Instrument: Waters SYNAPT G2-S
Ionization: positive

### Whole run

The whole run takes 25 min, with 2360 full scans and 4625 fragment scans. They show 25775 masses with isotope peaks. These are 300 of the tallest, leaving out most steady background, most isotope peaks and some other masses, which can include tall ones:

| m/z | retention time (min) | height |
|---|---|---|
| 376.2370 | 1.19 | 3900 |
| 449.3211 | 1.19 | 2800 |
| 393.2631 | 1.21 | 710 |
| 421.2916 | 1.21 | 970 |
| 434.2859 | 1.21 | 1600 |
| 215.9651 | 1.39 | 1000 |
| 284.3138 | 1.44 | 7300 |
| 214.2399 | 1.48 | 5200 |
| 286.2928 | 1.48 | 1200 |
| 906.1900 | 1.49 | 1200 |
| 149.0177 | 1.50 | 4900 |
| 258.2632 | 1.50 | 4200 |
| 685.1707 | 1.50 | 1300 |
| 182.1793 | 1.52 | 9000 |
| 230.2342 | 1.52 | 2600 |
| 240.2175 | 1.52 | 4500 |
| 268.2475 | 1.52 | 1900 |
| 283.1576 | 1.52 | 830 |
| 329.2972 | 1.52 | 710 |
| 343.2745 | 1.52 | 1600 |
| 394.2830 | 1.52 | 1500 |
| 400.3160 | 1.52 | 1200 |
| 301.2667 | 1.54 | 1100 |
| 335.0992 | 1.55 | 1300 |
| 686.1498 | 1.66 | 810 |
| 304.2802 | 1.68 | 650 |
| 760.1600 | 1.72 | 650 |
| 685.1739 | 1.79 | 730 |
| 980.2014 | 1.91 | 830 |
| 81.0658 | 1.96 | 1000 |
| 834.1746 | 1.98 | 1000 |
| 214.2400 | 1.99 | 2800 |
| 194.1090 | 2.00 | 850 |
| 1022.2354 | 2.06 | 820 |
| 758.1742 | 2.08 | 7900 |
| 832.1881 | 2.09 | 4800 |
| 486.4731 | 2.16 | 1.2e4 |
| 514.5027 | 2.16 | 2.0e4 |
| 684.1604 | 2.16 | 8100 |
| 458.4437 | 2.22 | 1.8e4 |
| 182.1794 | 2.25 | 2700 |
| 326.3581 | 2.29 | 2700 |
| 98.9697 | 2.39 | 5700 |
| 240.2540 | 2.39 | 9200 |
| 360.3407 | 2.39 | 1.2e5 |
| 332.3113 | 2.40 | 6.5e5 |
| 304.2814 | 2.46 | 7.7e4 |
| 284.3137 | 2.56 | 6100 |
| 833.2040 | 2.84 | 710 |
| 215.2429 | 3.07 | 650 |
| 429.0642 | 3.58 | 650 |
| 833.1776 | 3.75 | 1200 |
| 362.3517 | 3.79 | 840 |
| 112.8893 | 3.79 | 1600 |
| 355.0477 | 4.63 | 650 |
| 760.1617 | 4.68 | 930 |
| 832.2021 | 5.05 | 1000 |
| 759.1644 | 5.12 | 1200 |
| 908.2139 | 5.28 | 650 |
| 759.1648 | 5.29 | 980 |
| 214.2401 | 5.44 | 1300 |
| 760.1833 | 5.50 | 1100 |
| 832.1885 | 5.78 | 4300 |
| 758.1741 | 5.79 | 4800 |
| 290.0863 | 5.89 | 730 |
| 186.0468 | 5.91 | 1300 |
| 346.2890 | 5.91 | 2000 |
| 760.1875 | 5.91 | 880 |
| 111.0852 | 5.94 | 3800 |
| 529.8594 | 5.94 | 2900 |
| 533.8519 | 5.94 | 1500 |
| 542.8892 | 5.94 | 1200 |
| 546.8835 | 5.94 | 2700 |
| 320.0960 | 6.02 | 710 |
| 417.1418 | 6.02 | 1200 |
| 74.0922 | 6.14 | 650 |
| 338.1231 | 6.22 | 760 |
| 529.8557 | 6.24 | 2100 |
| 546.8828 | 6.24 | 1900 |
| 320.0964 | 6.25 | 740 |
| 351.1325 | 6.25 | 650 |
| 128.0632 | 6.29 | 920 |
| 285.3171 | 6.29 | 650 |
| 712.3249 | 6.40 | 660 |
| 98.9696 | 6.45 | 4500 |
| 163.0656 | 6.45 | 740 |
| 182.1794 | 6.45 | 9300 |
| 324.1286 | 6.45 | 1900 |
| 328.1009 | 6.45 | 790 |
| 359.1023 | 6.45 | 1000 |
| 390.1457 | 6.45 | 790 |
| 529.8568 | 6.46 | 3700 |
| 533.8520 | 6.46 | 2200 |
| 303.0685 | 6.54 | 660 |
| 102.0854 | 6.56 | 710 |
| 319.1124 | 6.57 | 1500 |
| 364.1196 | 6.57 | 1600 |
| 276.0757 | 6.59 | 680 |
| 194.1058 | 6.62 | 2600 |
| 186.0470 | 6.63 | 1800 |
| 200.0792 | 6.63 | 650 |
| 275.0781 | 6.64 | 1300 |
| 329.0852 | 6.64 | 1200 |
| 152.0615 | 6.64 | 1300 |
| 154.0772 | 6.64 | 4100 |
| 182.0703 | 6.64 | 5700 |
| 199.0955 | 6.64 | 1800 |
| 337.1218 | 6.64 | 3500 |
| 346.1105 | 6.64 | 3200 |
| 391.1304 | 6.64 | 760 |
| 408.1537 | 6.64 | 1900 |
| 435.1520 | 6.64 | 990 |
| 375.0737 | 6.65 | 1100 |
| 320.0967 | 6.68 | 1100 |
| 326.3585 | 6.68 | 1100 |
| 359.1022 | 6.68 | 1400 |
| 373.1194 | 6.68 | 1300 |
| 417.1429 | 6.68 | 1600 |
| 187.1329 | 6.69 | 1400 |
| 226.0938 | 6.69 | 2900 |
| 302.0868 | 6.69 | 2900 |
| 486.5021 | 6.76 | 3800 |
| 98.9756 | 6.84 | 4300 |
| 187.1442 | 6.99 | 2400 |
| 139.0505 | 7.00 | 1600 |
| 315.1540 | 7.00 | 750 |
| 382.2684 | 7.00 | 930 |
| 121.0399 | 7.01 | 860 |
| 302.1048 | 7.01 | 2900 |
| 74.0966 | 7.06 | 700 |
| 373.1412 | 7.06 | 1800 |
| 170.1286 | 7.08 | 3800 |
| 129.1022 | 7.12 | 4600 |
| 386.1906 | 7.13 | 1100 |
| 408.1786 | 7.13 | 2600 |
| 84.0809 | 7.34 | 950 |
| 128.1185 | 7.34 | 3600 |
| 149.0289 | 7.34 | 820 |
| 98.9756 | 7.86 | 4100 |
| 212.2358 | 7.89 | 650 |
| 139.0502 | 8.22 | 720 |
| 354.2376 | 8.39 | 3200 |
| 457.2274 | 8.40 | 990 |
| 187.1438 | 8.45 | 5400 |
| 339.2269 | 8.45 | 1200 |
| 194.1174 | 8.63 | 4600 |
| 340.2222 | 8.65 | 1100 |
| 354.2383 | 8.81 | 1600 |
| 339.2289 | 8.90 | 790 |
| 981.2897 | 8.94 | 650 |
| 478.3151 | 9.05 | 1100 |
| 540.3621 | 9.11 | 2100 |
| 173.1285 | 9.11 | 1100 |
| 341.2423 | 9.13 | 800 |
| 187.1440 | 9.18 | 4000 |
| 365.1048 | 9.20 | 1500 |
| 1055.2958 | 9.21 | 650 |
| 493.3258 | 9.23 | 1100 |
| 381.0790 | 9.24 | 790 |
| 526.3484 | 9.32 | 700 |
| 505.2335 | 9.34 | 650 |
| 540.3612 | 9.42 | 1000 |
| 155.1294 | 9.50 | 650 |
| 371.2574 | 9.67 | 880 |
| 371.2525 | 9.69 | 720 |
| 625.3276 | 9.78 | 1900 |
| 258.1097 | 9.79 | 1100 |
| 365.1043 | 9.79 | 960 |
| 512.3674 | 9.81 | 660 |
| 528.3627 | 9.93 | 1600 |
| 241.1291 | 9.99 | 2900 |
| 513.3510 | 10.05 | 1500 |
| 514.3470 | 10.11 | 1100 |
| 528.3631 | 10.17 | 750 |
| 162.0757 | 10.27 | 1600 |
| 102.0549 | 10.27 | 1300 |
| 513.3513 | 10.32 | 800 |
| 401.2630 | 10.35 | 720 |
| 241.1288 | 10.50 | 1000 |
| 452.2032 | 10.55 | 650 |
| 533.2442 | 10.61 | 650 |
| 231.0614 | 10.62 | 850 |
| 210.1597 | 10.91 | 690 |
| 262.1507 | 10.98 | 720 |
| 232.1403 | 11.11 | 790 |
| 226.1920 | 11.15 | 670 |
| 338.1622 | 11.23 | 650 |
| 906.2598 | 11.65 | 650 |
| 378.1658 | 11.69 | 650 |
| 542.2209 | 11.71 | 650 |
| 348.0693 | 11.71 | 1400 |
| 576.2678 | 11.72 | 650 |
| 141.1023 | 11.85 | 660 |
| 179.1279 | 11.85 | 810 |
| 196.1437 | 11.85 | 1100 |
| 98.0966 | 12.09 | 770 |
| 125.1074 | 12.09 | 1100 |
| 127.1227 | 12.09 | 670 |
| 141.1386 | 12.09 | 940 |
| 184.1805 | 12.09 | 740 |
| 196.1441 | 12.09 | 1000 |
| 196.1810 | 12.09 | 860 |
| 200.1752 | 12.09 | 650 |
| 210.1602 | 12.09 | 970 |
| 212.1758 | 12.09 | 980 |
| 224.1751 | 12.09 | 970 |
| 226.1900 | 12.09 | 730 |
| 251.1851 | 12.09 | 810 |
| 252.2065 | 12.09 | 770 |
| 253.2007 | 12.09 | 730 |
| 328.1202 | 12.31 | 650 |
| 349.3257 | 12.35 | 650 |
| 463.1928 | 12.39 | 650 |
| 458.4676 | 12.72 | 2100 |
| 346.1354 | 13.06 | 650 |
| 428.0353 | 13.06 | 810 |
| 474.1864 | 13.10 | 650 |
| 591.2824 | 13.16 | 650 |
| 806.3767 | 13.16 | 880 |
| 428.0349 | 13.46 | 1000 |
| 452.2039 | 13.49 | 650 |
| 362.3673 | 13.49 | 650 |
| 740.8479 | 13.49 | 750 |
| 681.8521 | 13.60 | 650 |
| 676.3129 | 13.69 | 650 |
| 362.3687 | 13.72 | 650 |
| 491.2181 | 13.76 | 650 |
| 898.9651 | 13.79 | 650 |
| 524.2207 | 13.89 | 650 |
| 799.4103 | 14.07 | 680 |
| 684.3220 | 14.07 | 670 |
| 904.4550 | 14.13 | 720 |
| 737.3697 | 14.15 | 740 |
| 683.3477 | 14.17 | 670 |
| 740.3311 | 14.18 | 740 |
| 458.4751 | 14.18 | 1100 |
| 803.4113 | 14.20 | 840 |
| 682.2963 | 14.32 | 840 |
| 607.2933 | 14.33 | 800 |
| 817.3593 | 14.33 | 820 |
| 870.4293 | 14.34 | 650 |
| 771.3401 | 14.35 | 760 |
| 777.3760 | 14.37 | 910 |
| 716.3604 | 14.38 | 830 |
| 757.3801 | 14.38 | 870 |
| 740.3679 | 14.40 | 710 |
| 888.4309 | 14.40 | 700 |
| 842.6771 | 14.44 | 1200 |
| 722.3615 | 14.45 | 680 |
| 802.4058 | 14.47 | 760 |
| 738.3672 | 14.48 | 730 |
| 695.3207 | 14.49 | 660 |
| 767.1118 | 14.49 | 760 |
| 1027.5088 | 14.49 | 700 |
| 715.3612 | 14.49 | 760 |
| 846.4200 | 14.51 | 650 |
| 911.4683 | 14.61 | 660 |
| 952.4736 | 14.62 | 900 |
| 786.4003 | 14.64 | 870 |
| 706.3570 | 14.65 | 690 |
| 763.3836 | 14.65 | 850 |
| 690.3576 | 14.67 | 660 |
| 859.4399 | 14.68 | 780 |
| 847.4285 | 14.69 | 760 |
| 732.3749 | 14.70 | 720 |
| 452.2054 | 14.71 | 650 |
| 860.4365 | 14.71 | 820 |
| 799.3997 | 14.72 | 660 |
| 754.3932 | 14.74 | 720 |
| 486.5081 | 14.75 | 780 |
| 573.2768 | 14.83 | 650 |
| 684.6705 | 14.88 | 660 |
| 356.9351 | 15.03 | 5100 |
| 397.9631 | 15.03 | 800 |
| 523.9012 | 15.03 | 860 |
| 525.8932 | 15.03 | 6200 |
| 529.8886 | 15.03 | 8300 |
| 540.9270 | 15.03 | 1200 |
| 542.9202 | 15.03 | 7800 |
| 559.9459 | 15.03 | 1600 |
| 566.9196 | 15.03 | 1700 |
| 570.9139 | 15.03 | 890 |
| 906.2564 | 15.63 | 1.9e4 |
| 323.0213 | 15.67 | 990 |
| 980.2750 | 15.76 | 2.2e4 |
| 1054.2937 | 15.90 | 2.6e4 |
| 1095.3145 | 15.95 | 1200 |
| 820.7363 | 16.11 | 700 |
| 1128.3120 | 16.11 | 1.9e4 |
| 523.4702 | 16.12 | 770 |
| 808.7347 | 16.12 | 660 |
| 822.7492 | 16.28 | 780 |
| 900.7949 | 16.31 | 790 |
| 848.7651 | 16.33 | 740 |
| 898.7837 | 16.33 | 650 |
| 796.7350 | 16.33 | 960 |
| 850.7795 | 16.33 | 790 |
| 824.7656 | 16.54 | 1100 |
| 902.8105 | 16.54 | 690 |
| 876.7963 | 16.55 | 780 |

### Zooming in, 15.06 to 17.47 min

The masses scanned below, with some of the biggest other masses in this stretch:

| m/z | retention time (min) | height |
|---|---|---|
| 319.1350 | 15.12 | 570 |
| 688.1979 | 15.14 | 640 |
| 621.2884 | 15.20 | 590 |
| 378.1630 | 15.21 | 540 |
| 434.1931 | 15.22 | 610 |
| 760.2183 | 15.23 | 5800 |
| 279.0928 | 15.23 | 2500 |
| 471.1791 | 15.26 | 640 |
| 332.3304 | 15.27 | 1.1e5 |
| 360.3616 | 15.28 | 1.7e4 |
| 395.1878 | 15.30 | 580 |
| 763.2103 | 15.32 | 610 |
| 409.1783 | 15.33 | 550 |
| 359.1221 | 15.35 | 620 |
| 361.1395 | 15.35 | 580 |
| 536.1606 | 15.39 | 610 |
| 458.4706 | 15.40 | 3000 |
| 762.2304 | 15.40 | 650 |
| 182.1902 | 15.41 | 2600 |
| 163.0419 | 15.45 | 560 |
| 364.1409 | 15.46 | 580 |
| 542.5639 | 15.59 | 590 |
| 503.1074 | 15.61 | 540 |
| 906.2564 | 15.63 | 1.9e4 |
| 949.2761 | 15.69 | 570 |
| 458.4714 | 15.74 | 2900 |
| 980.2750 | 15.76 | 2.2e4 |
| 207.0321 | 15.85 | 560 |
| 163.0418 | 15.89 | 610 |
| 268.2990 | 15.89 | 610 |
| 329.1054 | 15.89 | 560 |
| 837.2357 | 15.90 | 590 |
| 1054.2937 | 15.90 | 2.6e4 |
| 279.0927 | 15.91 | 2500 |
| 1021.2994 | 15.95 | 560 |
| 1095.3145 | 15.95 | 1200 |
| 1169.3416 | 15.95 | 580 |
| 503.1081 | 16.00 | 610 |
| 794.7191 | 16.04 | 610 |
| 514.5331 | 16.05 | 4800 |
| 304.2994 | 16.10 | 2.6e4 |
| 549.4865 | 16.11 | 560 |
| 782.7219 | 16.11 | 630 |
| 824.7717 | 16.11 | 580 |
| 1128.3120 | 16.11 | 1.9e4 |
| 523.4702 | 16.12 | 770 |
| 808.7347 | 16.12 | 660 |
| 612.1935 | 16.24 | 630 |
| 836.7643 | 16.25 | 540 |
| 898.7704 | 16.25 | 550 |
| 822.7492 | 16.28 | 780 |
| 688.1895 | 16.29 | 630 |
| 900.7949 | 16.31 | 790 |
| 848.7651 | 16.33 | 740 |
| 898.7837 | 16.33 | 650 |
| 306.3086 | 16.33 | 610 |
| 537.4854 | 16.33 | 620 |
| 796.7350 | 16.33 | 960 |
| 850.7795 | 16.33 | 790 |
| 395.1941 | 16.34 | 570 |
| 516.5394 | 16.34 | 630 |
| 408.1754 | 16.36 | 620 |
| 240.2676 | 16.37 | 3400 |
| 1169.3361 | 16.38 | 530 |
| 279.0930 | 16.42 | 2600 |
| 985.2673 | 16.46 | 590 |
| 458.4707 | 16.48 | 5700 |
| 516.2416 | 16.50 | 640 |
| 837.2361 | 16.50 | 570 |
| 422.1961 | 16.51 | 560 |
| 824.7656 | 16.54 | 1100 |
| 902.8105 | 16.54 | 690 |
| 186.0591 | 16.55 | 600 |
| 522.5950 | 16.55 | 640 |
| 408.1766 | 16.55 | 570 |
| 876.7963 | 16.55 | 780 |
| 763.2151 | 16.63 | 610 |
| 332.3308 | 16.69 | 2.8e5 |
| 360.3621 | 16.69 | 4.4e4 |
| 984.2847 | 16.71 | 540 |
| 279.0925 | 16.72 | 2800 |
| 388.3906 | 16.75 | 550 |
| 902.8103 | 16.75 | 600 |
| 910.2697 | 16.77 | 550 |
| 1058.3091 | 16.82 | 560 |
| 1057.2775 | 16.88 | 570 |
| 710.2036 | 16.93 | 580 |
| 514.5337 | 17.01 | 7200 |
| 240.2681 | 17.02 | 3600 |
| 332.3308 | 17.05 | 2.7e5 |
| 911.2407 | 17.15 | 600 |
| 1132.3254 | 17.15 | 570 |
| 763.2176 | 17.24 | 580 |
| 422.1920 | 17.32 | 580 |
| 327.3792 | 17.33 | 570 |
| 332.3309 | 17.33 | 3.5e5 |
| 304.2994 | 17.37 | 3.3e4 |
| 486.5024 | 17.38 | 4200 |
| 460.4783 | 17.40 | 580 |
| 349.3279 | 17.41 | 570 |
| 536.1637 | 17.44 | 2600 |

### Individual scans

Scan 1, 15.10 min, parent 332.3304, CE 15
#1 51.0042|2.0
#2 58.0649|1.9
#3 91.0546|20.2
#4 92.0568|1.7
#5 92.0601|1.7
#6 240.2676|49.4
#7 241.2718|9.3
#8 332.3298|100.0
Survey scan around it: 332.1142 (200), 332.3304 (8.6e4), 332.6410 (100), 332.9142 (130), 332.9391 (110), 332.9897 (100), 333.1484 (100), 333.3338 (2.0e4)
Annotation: Benzyl-dimethyl-tetradecylammonium, CCCCCCCCCCCCCC[N+](C)(C)Cc1ccccc1 or a close isomer (C23H42N, [M]+). Likely class: Benzene and substituted derivatives. A better scan would help confirm this.
Assigned peaks:
m/z 91.0546 C7H7+
m/z 240.2676 C16H34N+ (C7H8 lost)
m/z 332.3298 C23H42N+ (precursor)

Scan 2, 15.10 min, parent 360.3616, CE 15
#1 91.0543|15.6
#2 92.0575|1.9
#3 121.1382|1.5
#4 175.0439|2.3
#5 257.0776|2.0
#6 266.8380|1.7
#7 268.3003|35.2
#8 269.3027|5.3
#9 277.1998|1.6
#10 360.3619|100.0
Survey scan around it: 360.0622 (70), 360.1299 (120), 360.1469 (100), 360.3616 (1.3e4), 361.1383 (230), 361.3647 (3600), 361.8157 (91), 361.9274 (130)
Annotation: Tentatively Cetalkonium, CCCCCCCCCCCCCCCC[N+](C)(C)Cc1ccccc1 or a related isomer (C25H46N, [M]+). Likely class: Benzene and substituted derivatives. A better scan would help confirm this.
Assigned peaks:
m/z 91.0543 C7H7+
m/z 268.3003 C18H38N+ (C7H8 lost)
m/z 360.3619 C25H46N+ (precursor)

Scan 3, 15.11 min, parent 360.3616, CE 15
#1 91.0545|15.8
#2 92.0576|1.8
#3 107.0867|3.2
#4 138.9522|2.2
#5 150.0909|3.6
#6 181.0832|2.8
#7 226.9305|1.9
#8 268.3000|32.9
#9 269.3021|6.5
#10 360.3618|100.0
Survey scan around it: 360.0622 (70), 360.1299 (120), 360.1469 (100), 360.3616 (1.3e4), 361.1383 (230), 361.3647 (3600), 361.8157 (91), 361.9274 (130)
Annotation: Tentatively Cetalkonium, CCCCCCCCCCCCCCCC[N+](C)(C)Cc1ccccc1 or a related isomer (C25H46N, [M]+). Likely class: Benzene and substituted derivatives. A better scan would help confirm this.
Assigned peaks:
m/z 91.0545 C7H7+
m/z 107.0867 C8H11+
m/z 268.3000 C18H38N+ (C7H8 lost)
m/z 360.3618 C25H46N+ (precursor)

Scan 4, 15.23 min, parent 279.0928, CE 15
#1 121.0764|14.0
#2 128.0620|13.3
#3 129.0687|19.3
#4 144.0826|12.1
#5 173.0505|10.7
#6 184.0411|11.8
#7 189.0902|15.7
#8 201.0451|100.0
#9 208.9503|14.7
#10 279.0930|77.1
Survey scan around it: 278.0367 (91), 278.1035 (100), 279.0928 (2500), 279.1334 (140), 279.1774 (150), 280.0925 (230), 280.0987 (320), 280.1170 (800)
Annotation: [M+H]+ of C18H15OP; best candidate, uncertain: Triphenylphosphine oxide, O=P(c1ccccc1)(c1ccccc1)c1ccccc1. Likely class: Benzene and substituted derivatives.
Assigned peaks:
m/z 201.0451 C12H10OP+ (C6H6 lost)
m/z 279.0930 C18H16OP+ (precursor)
Ranked candidates for C18H15OP [M+H]+:
Triphenylphosphine oxide, O=P(c1ccccc1)(c1ccccc1)c1ccccc1, p=0.62
2-diphenylphosphanylphenol, Oc1ccccc1P(c1ccccc1)c1ccccc1, p=0.03
not listed, p=0.35

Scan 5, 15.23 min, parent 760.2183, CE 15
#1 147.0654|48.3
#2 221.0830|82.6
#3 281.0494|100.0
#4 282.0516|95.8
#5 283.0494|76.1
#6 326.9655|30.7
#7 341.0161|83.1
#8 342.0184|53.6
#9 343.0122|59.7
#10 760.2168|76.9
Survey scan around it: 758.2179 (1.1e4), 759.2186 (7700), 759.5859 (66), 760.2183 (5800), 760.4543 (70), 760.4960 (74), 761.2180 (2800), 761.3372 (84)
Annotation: Reads as siloxane background ion.

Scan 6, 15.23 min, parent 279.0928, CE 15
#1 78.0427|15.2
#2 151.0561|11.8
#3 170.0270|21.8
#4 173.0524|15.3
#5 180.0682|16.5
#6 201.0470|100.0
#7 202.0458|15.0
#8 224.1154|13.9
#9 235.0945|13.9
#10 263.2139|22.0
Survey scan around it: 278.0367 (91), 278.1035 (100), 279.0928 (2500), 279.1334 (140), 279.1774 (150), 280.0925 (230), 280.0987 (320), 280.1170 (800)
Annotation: [M+H]+ of C18H15OP; best candidate, uncertain: Triphenylphosphine oxide, O=P(c1ccccc1)(c1ccccc1)c1ccccc1. Likely class: Benzene and substituted derivatives.
Assigned peaks:
m/z 201.0470 C12H10OP+ (C6H6 lost)
Ranked candidates for C18H15OP [M+H]+:
Triphenylphosphine oxide, O=P(c1ccccc1)(c1ccccc1)c1ccccc1, p=0.62
2-diphenylphosphanylphenol, Oc1ccccc1P(c1ccccc1)c1ccccc1, p=0.04
not listed, p=0.34

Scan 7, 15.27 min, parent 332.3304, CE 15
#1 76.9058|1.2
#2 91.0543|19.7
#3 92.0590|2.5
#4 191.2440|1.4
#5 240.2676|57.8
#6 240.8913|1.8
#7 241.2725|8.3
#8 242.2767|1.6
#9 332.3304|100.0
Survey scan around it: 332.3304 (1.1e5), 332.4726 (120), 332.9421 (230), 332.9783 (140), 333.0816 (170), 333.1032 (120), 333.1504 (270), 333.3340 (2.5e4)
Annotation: Benzyl-dimethyl-tetradecylammonium, CCCCCCCCCCCCCC[N+](C)(C)Cc1ccccc1 or a close isomer (C23H42N, [M]+). Likely class: Benzene and substituted derivatives. A better scan would help confirm this.
Assigned peaks:
m/z 91.0543 C7H7+
m/z 240.2676 C16H34N+ (C7H8 lost)
m/z 332.3304 C23H42N+ (precursor)

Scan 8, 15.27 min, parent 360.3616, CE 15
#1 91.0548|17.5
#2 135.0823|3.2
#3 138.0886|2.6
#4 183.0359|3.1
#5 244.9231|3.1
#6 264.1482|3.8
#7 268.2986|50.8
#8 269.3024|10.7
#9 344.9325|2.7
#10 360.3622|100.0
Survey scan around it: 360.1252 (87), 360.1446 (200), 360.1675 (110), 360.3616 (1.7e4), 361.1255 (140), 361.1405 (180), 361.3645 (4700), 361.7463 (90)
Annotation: Tentatively Cetalkonium, CCCCCCCCCCCCCCCC[N+](C)(C)Cc1ccccc1 or a related isomer (C25H46N, [M]+). Likely class: Benzene and substituted derivatives. A better scan would help confirm this.
Assigned peaks:
m/z 91.0548 C7H7+
m/z 268.2986 C18H38N+ (C7H8 lost)
m/z 360.3622 C25H46N+ (precursor)

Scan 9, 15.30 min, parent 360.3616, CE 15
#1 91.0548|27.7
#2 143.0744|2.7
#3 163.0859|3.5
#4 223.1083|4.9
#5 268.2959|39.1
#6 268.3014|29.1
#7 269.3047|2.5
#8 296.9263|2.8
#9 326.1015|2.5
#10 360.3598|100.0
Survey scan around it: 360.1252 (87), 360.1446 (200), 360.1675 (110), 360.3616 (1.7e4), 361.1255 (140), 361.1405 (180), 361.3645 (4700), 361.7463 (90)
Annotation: Tentatively Cetalkonium, CCCCCCCCCCCCCCCC[N+](C)(C)Cc1ccccc1 or a related isomer (C25H46N, [M]+). Likely class: Benzene and substituted derivatives.
Assigned peaks:
m/z 91.0548 C7H7+
m/z 268.2959 C18H38N+ (C7H8 lost)
m/z 268.3014 C18H38N+ (C7H8 lost)
m/z 360.3598 C25H46N+ (precursor)

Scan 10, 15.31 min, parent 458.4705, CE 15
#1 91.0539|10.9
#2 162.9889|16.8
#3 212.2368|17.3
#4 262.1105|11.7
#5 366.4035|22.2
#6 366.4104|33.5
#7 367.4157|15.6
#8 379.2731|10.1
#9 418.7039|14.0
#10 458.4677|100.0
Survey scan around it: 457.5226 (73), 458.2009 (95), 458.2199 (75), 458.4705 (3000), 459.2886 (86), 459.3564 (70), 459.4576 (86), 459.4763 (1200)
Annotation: C32H60N+; most likely C32H60N as [M]+. No structure assigned.

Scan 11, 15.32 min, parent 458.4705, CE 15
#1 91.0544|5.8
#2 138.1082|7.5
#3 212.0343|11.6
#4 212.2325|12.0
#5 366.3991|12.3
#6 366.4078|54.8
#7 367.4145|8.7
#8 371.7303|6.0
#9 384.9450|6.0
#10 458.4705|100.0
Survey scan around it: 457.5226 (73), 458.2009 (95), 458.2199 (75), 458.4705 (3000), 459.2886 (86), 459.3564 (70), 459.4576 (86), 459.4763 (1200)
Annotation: Tentatively benzyl-didodecyl-methylazanium, CCCCCCCCCCCC[N+](C)(CCCCCCCCCCCC)Cc1ccccc1 or a related isomer (C32H60N, [M]+). Likely class: Benzene and substituted derivatives.
Assigned peaks:
m/z 91.0544 C7H7+
m/z 366.4078 C25H52N+ (C7H8 lost)
m/z 458.4705 C32H60N+ (precursor)

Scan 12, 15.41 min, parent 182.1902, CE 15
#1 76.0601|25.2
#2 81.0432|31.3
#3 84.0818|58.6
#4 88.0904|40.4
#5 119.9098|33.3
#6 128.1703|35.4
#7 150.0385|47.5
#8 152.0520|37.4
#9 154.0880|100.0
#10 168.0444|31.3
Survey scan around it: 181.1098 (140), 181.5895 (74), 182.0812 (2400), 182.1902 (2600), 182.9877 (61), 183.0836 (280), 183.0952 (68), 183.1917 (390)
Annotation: Low-mass fragments fit 84.0818 C5H10N+. Possible markers: 84.0818 (lysine or pipecolate immonium). The spectrum may be mixed.

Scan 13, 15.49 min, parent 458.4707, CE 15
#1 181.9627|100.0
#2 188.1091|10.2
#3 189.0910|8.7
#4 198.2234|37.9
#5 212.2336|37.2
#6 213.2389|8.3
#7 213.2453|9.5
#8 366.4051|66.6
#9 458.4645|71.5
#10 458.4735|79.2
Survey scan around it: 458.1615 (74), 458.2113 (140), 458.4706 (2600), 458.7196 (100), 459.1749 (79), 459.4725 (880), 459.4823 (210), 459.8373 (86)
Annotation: C32H60N+; most likely C32H60N as [M]+. No structure assigned.

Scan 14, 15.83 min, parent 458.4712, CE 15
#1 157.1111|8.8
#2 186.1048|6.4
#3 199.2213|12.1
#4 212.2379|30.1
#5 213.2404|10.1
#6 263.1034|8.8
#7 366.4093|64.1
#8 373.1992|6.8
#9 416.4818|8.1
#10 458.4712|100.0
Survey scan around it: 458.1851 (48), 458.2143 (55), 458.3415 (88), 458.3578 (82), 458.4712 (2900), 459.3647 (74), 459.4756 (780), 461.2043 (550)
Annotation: Tentatively benzyl-didodecyl-methylazanium, CCCCCCCCCCCC[N+](C)(CCCCCCCCCCCC)Cc1ccccc1 or a related isomer (C32H60N, [M]+). Likely class: Benzene and substituted derivatives.
Assigned peaks:
m/z 212.2379 C14H30N+
m/z 366.4093 C25H52N+ (C7H8 lost)
m/z 458.4712 C32H60N+ (precursor)

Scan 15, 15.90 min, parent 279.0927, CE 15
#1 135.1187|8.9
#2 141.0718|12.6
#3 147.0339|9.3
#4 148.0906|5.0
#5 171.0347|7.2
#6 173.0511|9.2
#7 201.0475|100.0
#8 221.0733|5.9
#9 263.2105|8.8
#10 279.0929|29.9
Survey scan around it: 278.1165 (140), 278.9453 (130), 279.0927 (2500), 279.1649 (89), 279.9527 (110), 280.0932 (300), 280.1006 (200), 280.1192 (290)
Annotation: [M+H]+ of C18H15OP; best candidate, uncertain: Triphenylphosphine oxide, O=P(c1ccccc1)(c1ccccc1)c1ccccc1. Likely class: Benzene and substituted derivatives.
Assigned peaks:
m/z 201.0475 C12H10OP+ (C6H6 lost)
m/z 279.0929 C18H16OP+ (precursor)
Ranked candidates for C18H15OP [M+H]+:
Triphenylphosphine oxide, O=P(c1ccccc1)(c1ccccc1)c1ccccc1, p=0.62
not listed, p=0.38

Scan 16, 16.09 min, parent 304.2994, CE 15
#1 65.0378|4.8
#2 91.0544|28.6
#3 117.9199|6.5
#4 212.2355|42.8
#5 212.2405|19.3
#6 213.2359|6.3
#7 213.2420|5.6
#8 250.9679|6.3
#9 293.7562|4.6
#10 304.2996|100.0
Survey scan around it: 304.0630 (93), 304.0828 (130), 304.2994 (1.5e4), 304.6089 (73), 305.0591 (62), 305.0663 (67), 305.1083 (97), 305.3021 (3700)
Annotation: Tentatively Benzododecinium, CCCCCCCCCCCC[N+](C)(C)Cc1ccccc1 or a related isomer (C21H38N, [M]+). Likely class: Benzene and substituted derivatives.
Assigned peaks:
m/z 65.0378 C5H5+
m/z 91.0544 C7H7+
m/z 212.2355 C14H30N+ (C7H8 lost)
m/z 304.2996 C21H38N+ (precursor)

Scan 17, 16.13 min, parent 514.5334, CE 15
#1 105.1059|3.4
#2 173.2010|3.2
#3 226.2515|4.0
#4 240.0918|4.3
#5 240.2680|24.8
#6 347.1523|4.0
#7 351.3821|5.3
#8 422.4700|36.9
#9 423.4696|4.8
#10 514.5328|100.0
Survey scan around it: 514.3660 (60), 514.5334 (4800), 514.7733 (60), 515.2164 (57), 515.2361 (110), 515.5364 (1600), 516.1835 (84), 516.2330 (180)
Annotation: Tentatively benzyl-methyl-di(tetradecyl)azanium, CCCCCCCCCCCCCC[N+](C)(CCCCCCCCCCCCCC)Cc1ccccc1 or a related isomer (C36H68N, [M]+). Likely class: Benzene and substituted derivatives. A better scan would help confirm this.
Assigned peaks:
m/z 226.2515 C15H32N+
m/z 240.2680 C16H34N+
m/z 422.4700 C29H60N+ (C7H8 lost)
m/z 514.5328 C36H68N+ (precursor)
Ranked candidates for C36H68N [M]+:
benzyl-methyl-di(tetradecyl)azanium, CCCCCCCCCCCCCC[N+](C)(CCCCCCCCCCCCCC)Cc1ccccc1, p=0.33
CCCCCCCCCCCCCCC[N+](C)(CCCCCCCCCCCCC)Cc1ccccc1 (in silico), p=0.05
not listed, p=0.62

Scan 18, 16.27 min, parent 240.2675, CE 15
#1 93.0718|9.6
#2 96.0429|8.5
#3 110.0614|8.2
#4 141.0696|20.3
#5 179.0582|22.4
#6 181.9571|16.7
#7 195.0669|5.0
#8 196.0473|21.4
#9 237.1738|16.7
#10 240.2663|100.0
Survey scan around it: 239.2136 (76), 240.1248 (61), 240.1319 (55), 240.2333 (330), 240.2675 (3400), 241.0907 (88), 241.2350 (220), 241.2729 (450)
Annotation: The ion is C16H34N+. Possibly formed in the source.

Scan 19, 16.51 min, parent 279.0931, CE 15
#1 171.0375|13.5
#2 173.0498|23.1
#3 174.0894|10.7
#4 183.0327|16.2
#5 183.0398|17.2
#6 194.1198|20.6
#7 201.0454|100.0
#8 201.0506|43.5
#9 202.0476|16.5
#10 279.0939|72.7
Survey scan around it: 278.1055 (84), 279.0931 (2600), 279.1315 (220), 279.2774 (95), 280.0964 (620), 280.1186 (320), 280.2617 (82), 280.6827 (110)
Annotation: [M+H]+ of C18H15OP; best candidate, uncertain: Triphenylphosphine oxide, O=P(c1ccccc1)(c1ccccc1)c1ccccc1.

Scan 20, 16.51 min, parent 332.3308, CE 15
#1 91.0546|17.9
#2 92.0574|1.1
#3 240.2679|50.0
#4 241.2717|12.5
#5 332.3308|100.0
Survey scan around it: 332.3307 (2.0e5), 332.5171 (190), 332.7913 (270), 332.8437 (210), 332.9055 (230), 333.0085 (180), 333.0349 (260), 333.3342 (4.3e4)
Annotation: Benzyl-dimethyl-tetradecylammonium, CCCCCCCCCCCCCC[N+](C)(C)Cc1ccccc1 or a close isomer (C23H42N, [M]+). Likely class: Benzene and substituted derivatives.
Assigned peaks:
m/z 91.0546 C7H7+
m/z 240.2679 C16H34N+ (C7H8 lost)
m/z 332.3308 C23H42N+ (precursor)

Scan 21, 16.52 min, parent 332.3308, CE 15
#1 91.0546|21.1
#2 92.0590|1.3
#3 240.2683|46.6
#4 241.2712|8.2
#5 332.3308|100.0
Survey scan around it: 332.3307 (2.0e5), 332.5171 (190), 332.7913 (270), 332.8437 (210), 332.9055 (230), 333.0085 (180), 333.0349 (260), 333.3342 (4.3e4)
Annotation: Benzyl-dimethyl-tetradecylammonium, CCCCCCCCCCCCCC[N+](C)(C)Cc1ccccc1 or a close isomer (C23H42N, [M]+). Likely class: Benzene and substituted derivatives.
Assigned peaks:
m/z 91.0546 C7H7+
m/z 240.2683 C16H34N+ (C7H8 lost)
m/z 332.3308 C23H42N+ (precursor)

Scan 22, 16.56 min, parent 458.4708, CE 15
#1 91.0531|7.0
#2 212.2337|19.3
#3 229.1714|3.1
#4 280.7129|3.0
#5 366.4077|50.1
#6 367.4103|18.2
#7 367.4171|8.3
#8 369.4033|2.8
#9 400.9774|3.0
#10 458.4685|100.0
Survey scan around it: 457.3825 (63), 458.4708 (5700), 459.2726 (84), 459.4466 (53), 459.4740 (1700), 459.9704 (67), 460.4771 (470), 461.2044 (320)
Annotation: C32H60N+; most likely C32H60N as [M]+. No structure assigned. Likely class: Benzene and substituted derivatives.
Assigned peaks:
m/z 91.0531 C7H7+
m/z 366.4077 C25H52N+ (C7H8 lost)
m/z 458.4685 C32H60N+ (precursor)
Ranked candidates for C32H60N [M]+:
benzyl-didodecyl-methylazanium, CCCCCCCCCCCC[N+](C)(CCCCCCCCCCCC)Cc1ccccc1, p=0.38
benzyl-dimethyl-tricosylazanium, CCCCCCCCCCCCCCCCCCCCCCC[N+](C)(C)Cc1ccccc1, p=0.21
not listed, p=0.41

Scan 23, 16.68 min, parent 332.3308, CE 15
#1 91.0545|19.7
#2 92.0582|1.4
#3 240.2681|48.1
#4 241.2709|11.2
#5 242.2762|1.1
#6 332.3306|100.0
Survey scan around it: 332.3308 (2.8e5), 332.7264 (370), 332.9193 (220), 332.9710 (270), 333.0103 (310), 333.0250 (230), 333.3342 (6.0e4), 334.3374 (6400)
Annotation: Benzyl-dimethyl-tetradecylammonium, CCCCCCCCCCCCCC[N+](C)(C)Cc1ccccc1 or a close isomer (C23H42N, [M]+). Likely class: Benzene and substituted derivatives.
Assigned peaks:
m/z 91.0545 C7H7+
m/z 240.2681 C16H34N+ (C7H8 lost)
m/z 332.3306 C23H42N+ (precursor)

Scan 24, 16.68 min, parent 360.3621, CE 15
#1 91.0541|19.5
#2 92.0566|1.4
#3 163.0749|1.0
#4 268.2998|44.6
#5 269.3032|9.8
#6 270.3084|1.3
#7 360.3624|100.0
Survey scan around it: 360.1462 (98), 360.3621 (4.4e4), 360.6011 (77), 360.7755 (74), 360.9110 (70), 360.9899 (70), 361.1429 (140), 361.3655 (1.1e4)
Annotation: Tentatively Cetalkonium, CCCCCCCCCCCCCCCC[N+](C)(C)Cc1ccccc1 or a related isomer (C25H46N, [M]+). This spectrum alone may not be enough to confirm it.
Assigned peaks:
m/z 91.0541 C7H7+
m/z 268.2998 C18H38N+ (C7H8 lost)
m/z 360.3624 C25H46N+ (precursor)

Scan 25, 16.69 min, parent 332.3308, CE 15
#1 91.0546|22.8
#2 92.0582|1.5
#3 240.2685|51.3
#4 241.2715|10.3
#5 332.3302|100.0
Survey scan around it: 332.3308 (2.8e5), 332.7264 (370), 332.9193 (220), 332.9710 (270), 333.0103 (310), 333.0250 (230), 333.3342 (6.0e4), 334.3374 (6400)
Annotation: Benzyl-dimethyl-tetradecylammonium, CCCCCCCCCCCCCC[N+](C)(C)Cc1ccccc1 or a close isomer (C23H42N, [M]+). Likely class: Benzene and substituted derivatives.
Assigned peaks:
m/z 91.0546 C7H7+
m/z 240.2685 C16H34N+ (C7H8 lost)
m/z 332.3302 C23H42N+ (precursor)

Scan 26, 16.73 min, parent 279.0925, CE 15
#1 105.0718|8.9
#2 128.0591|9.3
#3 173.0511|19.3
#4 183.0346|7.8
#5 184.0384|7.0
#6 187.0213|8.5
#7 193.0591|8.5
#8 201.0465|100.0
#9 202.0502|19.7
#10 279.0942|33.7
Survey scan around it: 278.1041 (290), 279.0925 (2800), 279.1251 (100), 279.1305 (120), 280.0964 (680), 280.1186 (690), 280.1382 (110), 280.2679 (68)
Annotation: Triphenylphosphine oxide, O=P(c1ccccc1)(c1ccccc1)c1ccccc1; C18H15OP, [M+H]+. No standard was run. Likely class: Benzene and substituted derivatives.
Assigned peaks:
m/z 201.0465 C12H10OP+ from *P(=O)(c1ccccc1)c1ccccc1
m/z 279.0942 C18H16OP+ (precursor)
Ranked candidates for C18H15OP [M+H]+:
Triphenylphosphine oxide, O=P(c1ccccc1)(c1ccccc1)c1ccccc1, p=1.00
not listed, p=0.00

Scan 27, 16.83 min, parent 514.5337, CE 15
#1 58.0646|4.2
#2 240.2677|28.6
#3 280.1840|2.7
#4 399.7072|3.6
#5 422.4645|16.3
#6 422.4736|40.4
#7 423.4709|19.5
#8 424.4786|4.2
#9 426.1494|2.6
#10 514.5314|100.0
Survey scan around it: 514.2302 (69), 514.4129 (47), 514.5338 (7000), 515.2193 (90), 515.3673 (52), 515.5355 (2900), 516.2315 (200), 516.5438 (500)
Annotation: Tentatively benzyl-methyl-di(tetradecyl)azanium, CCCCCCCCCCCCCC[N+](C)(CCCCCCCCCCCCCC)Cc1ccccc1 or a related isomer (C36H68N, [M]+). Likely class: Benzene and substituted derivatives. A better scan would help confirm this.
Assigned peaks:
m/z 58.0646 C3H8N+
m/z 240.2677 C16H34N+
m/z 422.4736 C29H60N+ (C7H8 lost)
m/z 514.5314 C36H68N+ (precursor)
Ranked candidates for C36H68N [M]+:
benzyl-methyl-di(tetradecyl)azanium, CCCCCCCCCCCCCC[N+](C)(CCCCCCCCCCCCCC)Cc1ccccc1, p=0.33
CCCCCCCCCCCCCCC[N+](C)(CCCCCCCCCCCCC)Cc1ccccc1 (in silico), p=0.05
not listed, p=0.62

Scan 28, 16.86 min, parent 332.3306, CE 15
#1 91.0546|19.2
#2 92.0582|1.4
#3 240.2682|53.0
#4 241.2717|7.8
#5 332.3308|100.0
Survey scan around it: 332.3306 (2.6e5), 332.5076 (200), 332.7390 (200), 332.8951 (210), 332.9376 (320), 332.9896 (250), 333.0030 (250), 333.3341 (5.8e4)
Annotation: Benzyl-dimethyl-tetradecylammonium, CCCCCCCCCCCCCC[N+](C)(C)Cc1ccccc1 or a close isomer (C23H42N, [M]+). Likely class: Benzene and substituted derivatives.
Assigned peaks:
m/z 91.0546 C7H7+
m/z 240.2682 C16H34N+ (C7H8 lost)
m/z 332.3308 C23H42N+ (precursor)

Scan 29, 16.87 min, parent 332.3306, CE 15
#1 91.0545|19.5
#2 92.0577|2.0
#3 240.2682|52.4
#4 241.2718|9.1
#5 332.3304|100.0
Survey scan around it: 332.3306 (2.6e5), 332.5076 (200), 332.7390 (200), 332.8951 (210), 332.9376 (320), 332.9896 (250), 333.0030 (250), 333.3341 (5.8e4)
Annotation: Benzyl-dimethyl-tetradecylammonium, CCCCCCCCCCCCCC[N+](C)(C)Cc1ccccc1 or a close isomer (C23H42N, [M]+). Likely class: Benzene and substituted derivatives.
Assigned peaks:
m/z 91.0545 C7H7+
m/z 240.2682 C16H34N+ (C7H8 lost)
m/z 332.3304 C23H42N+ (precursor)

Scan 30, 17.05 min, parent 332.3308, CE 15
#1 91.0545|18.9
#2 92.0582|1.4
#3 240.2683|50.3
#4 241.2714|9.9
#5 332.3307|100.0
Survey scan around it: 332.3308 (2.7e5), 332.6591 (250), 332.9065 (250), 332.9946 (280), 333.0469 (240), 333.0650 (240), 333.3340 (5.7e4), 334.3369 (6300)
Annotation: Benzyl-dimethyl-tetradecylammonium, CCCCCCCCCCCCCC[N+](C)(C)Cc1ccccc1 or a close isomer (C23H42N, [M]+). Likely class: Benzene and substituted derivatives.
Assigned peaks:
m/z 91.0545 C7H7+
m/z 240.2683 C16H34N+ (C7H8 lost)
m/z 332.3307 C23H42N+ (precursor)

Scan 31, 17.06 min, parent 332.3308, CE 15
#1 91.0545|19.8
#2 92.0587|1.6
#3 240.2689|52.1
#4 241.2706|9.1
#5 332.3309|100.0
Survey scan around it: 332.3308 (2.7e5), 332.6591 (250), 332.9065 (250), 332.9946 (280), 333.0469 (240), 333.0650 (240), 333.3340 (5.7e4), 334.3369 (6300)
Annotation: Benzyl-dimethyl-tetradecylammonium, CCCCCCCCCCCCCC[N+](C)(C)Cc1ccccc1 or a close isomer (C23H42N, [M]+). Likely class: Benzene and substituted derivatives.
Assigned peaks:
m/z 91.0545 C7H7+
m/z 240.2689 C16H34N+ (C7H8 lost)
m/z 332.3309 C23H42N+ (precursor)

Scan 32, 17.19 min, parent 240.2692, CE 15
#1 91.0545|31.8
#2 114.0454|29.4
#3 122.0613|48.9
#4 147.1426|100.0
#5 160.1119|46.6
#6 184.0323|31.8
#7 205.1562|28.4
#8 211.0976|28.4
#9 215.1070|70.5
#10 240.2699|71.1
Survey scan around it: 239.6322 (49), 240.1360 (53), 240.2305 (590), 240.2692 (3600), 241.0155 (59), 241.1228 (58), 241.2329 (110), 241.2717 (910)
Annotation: Tentative composition C16H34N+. Possibly formed in the source. Much of the strong signal is not assigned to this ion.

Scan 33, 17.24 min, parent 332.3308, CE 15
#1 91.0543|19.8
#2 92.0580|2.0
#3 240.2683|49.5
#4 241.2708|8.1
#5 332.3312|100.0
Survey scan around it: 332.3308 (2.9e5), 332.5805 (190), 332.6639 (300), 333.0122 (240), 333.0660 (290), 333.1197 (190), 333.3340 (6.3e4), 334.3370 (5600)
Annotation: Benzyl-dimethyl-tetradecylammonium, CCCCCCCCCCCCCC[N+](C)(C)Cc1ccccc1 or a close isomer (C23H42N, [M]+). Likely class: Benzene and substituted derivatives.
Assigned peaks:
m/z 91.0543 C7H7+
m/z 240.2683 C16H34N+ (C7H8 lost)
m/z 332.3312 C23H42N+ (precursor)

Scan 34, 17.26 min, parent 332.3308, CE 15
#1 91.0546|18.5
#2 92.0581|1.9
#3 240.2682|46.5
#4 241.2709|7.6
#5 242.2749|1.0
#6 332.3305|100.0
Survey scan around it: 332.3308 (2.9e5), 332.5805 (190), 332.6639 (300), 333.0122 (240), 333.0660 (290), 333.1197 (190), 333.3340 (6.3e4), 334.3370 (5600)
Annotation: Benzyl-dimethyl-tetradecylammonium, CCCCCCCCCCCCCC[N+](C)(C)Cc1ccccc1 or a close isomer (C23H42N, [M]+). Likely class: Benzene and substituted derivatives.
Assigned peaks:
m/z 91.0546 C7H7+
m/z 240.2682 C16H34N+ (C7H8 lost)
m/z 332.3305 C23H42N+ (precursor)

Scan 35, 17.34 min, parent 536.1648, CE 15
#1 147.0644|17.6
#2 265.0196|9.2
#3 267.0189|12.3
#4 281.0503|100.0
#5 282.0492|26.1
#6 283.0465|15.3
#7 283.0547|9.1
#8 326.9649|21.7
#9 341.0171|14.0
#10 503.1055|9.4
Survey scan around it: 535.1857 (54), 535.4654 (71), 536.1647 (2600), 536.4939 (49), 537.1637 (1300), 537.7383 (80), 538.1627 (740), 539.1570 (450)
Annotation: Reads as siloxane background ion. A better scan would help confirm this.

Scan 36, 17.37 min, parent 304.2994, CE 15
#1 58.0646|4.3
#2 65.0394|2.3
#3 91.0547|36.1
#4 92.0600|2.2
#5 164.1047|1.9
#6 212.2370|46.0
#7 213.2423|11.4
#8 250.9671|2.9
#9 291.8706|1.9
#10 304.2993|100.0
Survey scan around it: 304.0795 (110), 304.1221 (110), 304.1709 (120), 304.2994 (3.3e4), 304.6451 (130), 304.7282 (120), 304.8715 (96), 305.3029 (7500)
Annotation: Benzododecinium, CCCCCCCCCCCC[N+](C)(C)Cc1ccccc1 or a close isomer (C21H38N, [M]+). Likely class: Benzene and substituted derivatives.
Assigned peaks:
m/z 58.0646 C3H8N+
m/z 65.0394 C5H5+
m/z 91.0547 C7H7+
m/z 212.2370 C14H30N+ (C7H8 lost)
m/z 304.2993 C21H38N+ (precursor)
Ranked candidates for C21H38N [M]+:
Benzododecinium, CCCCCCCCCCCC[N+](C)(C)Cc1ccccc1, p=0.46
not listed, p=0.54

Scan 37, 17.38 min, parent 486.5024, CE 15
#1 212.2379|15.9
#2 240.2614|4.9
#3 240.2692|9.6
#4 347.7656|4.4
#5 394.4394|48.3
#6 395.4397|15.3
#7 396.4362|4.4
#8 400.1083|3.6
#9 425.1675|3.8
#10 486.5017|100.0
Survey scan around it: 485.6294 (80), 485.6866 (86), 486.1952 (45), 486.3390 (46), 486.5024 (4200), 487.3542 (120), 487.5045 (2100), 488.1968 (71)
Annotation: Tentative composition C34H64N+.
Assigned peaks:
m/z 212.2379 C14H30N+
m/z 240.2692 C16H34N+
m/z 394.4394 C27H56N+ (C7H8 lost)
m/z 486.5017 C34H64N+ (precursor)

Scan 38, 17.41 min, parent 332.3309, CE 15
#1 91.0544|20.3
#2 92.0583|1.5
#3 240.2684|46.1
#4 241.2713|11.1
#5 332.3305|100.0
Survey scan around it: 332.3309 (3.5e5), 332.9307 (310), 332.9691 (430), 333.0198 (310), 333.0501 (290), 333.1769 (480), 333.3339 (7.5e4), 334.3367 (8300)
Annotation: Benzyl-dimethyl-tetradecylammonium, CCCCCCCCCCCCCC[N+](C)(C)Cc1ccccc1 or a close isomer (C23H42N, [M]+). Likely class: Benzene and substituted derivatives.
Assigned peaks:
m/z 91.0544 C7H7+
m/z 240.2684 C16H34N+ (C7H8 lost)
m/z 332.3305 C23H42N+ (precursor)

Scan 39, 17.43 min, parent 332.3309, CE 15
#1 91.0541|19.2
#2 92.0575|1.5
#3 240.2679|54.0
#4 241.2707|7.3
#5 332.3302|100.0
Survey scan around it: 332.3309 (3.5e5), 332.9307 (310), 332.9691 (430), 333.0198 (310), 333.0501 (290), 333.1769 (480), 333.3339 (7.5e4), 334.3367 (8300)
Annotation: Benzyl-dimethyl-tetradecylammonium, CCCCCCCCCCCCCC[N+](C)(C)Cc1ccccc1 or a close isomer (C23H42N, [M]+). Likely class: Benzene and substituted derivatives.
Assigned peaks:
m/z 91.0541 C7H7+
m/z 240.2679 C16H34N+ (C7H8 lost)
m/z 332.3302 C23H42N+ (precursor)

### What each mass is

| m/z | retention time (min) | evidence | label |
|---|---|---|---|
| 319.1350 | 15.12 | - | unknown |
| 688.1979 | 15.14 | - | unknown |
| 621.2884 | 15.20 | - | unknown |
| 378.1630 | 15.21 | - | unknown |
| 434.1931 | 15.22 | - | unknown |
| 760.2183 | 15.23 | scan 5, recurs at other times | probably a siloxane background ion (perhaps background, or a peak's tail) |
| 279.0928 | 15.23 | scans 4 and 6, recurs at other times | tentatively Triphenylphosphine oxide, C18H15OP [M+H]+, usually a lab contaminant (perhaps background, or a peak's tail) |
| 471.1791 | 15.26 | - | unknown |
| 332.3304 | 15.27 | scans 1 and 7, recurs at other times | likely Benzyl-dimethyl-tetradecylammonium or an isomer, C23H42N [M]+, usually a lab contaminant (perhaps background, or a peak's tail) |
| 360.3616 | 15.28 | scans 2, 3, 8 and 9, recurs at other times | tentatively Cetalkonium or an isomer, C25H46N [M]+, usually a lab contaminant (perhaps background, or a peak's tail) |
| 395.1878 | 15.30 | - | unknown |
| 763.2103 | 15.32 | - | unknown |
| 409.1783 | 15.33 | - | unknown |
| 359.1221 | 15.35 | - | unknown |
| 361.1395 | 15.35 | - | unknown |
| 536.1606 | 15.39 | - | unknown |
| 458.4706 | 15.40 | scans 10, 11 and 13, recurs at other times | tentatively benzyl-didodecyl-methylazanium or an isomer, C32H60N [M]+, usually a lab contaminant (perhaps background, or a peak's tail) |
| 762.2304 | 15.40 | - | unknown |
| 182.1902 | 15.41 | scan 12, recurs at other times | unknown (perhaps background, or a peak's tail) |
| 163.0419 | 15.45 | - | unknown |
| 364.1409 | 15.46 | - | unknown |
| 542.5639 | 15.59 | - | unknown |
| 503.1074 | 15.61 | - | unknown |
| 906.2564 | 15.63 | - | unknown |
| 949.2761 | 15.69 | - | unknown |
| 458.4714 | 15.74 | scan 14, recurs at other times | tentatively benzyl-didodecyl-methylazanium or an isomer, C32H60N [M]+, usually a lab contaminant (perhaps background, or a peak's tail) |
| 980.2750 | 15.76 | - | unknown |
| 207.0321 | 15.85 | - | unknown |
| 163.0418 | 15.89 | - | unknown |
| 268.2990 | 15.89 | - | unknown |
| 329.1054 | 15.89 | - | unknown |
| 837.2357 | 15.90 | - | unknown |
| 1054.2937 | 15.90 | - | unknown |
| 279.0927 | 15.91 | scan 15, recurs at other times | tentatively Triphenylphosphine oxide, C18H15OP [M+H]+, usually a lab contaminant (perhaps background, or a peak's tail) |
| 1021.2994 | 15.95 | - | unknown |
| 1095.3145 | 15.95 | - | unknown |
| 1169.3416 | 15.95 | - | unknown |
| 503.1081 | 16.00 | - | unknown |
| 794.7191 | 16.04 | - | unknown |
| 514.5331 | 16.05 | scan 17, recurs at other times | tentatively benzyl-methyl-di(tetradecyl)azanium or an isomer, C36H68N [M]+, usually a lab contaminant (perhaps background, or a peak's tail) |
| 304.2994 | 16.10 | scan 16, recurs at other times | tentatively Benzododecinium or an isomer, C21H38N [M]+, usually a lab contaminant (perhaps background, or a peak's tail) |
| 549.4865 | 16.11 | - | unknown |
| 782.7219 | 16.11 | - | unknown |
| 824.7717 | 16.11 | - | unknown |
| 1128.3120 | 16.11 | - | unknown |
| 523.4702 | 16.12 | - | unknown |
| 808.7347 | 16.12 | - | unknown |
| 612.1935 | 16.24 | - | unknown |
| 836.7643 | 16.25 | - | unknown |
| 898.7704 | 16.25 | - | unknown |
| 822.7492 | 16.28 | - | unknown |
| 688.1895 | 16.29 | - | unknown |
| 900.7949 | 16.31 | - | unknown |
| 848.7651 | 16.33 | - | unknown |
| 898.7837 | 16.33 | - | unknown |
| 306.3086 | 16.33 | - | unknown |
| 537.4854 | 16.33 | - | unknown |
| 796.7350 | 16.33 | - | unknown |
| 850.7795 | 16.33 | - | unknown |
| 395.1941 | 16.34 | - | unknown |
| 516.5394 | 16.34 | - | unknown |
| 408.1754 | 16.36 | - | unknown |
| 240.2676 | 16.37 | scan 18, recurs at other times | probably C16H34N+ (perhaps background, or a peak's tail) |
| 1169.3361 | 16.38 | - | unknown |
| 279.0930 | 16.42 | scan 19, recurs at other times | tentatively Triphenylphosphine oxide, C18H15OP [M+H]+, usually a lab contaminant (perhaps background, or a peak's tail) |
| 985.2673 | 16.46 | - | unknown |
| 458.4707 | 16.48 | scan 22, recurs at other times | probably C32H60N [M]+ (perhaps background, or a peak's tail) |
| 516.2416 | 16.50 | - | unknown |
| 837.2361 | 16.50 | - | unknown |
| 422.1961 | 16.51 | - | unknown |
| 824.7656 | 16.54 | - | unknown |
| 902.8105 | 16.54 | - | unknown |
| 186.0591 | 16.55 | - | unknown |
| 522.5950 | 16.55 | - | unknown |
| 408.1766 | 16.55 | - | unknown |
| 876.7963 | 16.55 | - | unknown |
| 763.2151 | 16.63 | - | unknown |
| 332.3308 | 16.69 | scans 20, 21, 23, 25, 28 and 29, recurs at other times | Benzyl-dimethyl-tetradecylammonium or an isomer, C23H42N [M]+, usually a lab contaminant (perhaps background, or a peak's tail) |
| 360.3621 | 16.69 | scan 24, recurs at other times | tentatively Cetalkonium or an isomer, C25H46N [M]+, usually a lab contaminant (perhaps background, or a peak's tail) |
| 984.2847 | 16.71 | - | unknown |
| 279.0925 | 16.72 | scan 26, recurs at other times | Triphenylphosphine oxide, C18H15OP [M+H]+, usually a lab contaminant (perhaps background, or a peak's tail) |
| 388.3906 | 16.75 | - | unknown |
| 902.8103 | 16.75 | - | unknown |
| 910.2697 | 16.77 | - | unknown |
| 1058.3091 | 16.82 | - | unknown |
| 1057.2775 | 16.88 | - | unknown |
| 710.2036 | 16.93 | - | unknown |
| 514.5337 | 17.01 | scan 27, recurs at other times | tentatively benzyl-methyl-di(tetradecyl)azanium or an isomer, C36H68N [M]+, usually a lab contaminant (perhaps background, or a peak's tail) |
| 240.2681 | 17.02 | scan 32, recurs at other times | tentatively C16H34N+ (the spectrum may be mixed) (perhaps background, or a peak's tail) |
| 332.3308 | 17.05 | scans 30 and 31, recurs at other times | Benzyl-dimethyl-tetradecylammonium or an isomer, C23H42N [M]+, usually a lab contaminant (perhaps background, or a peak's tail) |
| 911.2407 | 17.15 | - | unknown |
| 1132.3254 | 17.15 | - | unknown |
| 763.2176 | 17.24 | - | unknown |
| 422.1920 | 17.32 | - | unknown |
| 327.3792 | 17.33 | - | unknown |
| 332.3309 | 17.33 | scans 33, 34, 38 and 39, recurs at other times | Benzyl-dimethyl-tetradecylammonium or an isomer, C23H42N [M]+, usually a lab contaminant (perhaps background, or a peak's tail) |
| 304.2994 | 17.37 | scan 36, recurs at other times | Benzododecinium or an isomer, C21H38N [M]+, usually a lab contaminant (perhaps background, or a peak's tail) |
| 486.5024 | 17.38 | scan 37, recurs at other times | tentatively C34H64N+ (perhaps background, or a peak's tail) |
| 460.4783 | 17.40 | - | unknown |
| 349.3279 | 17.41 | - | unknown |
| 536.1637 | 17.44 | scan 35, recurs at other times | probably a siloxane background ion (perhaps background, or a peak's tail) |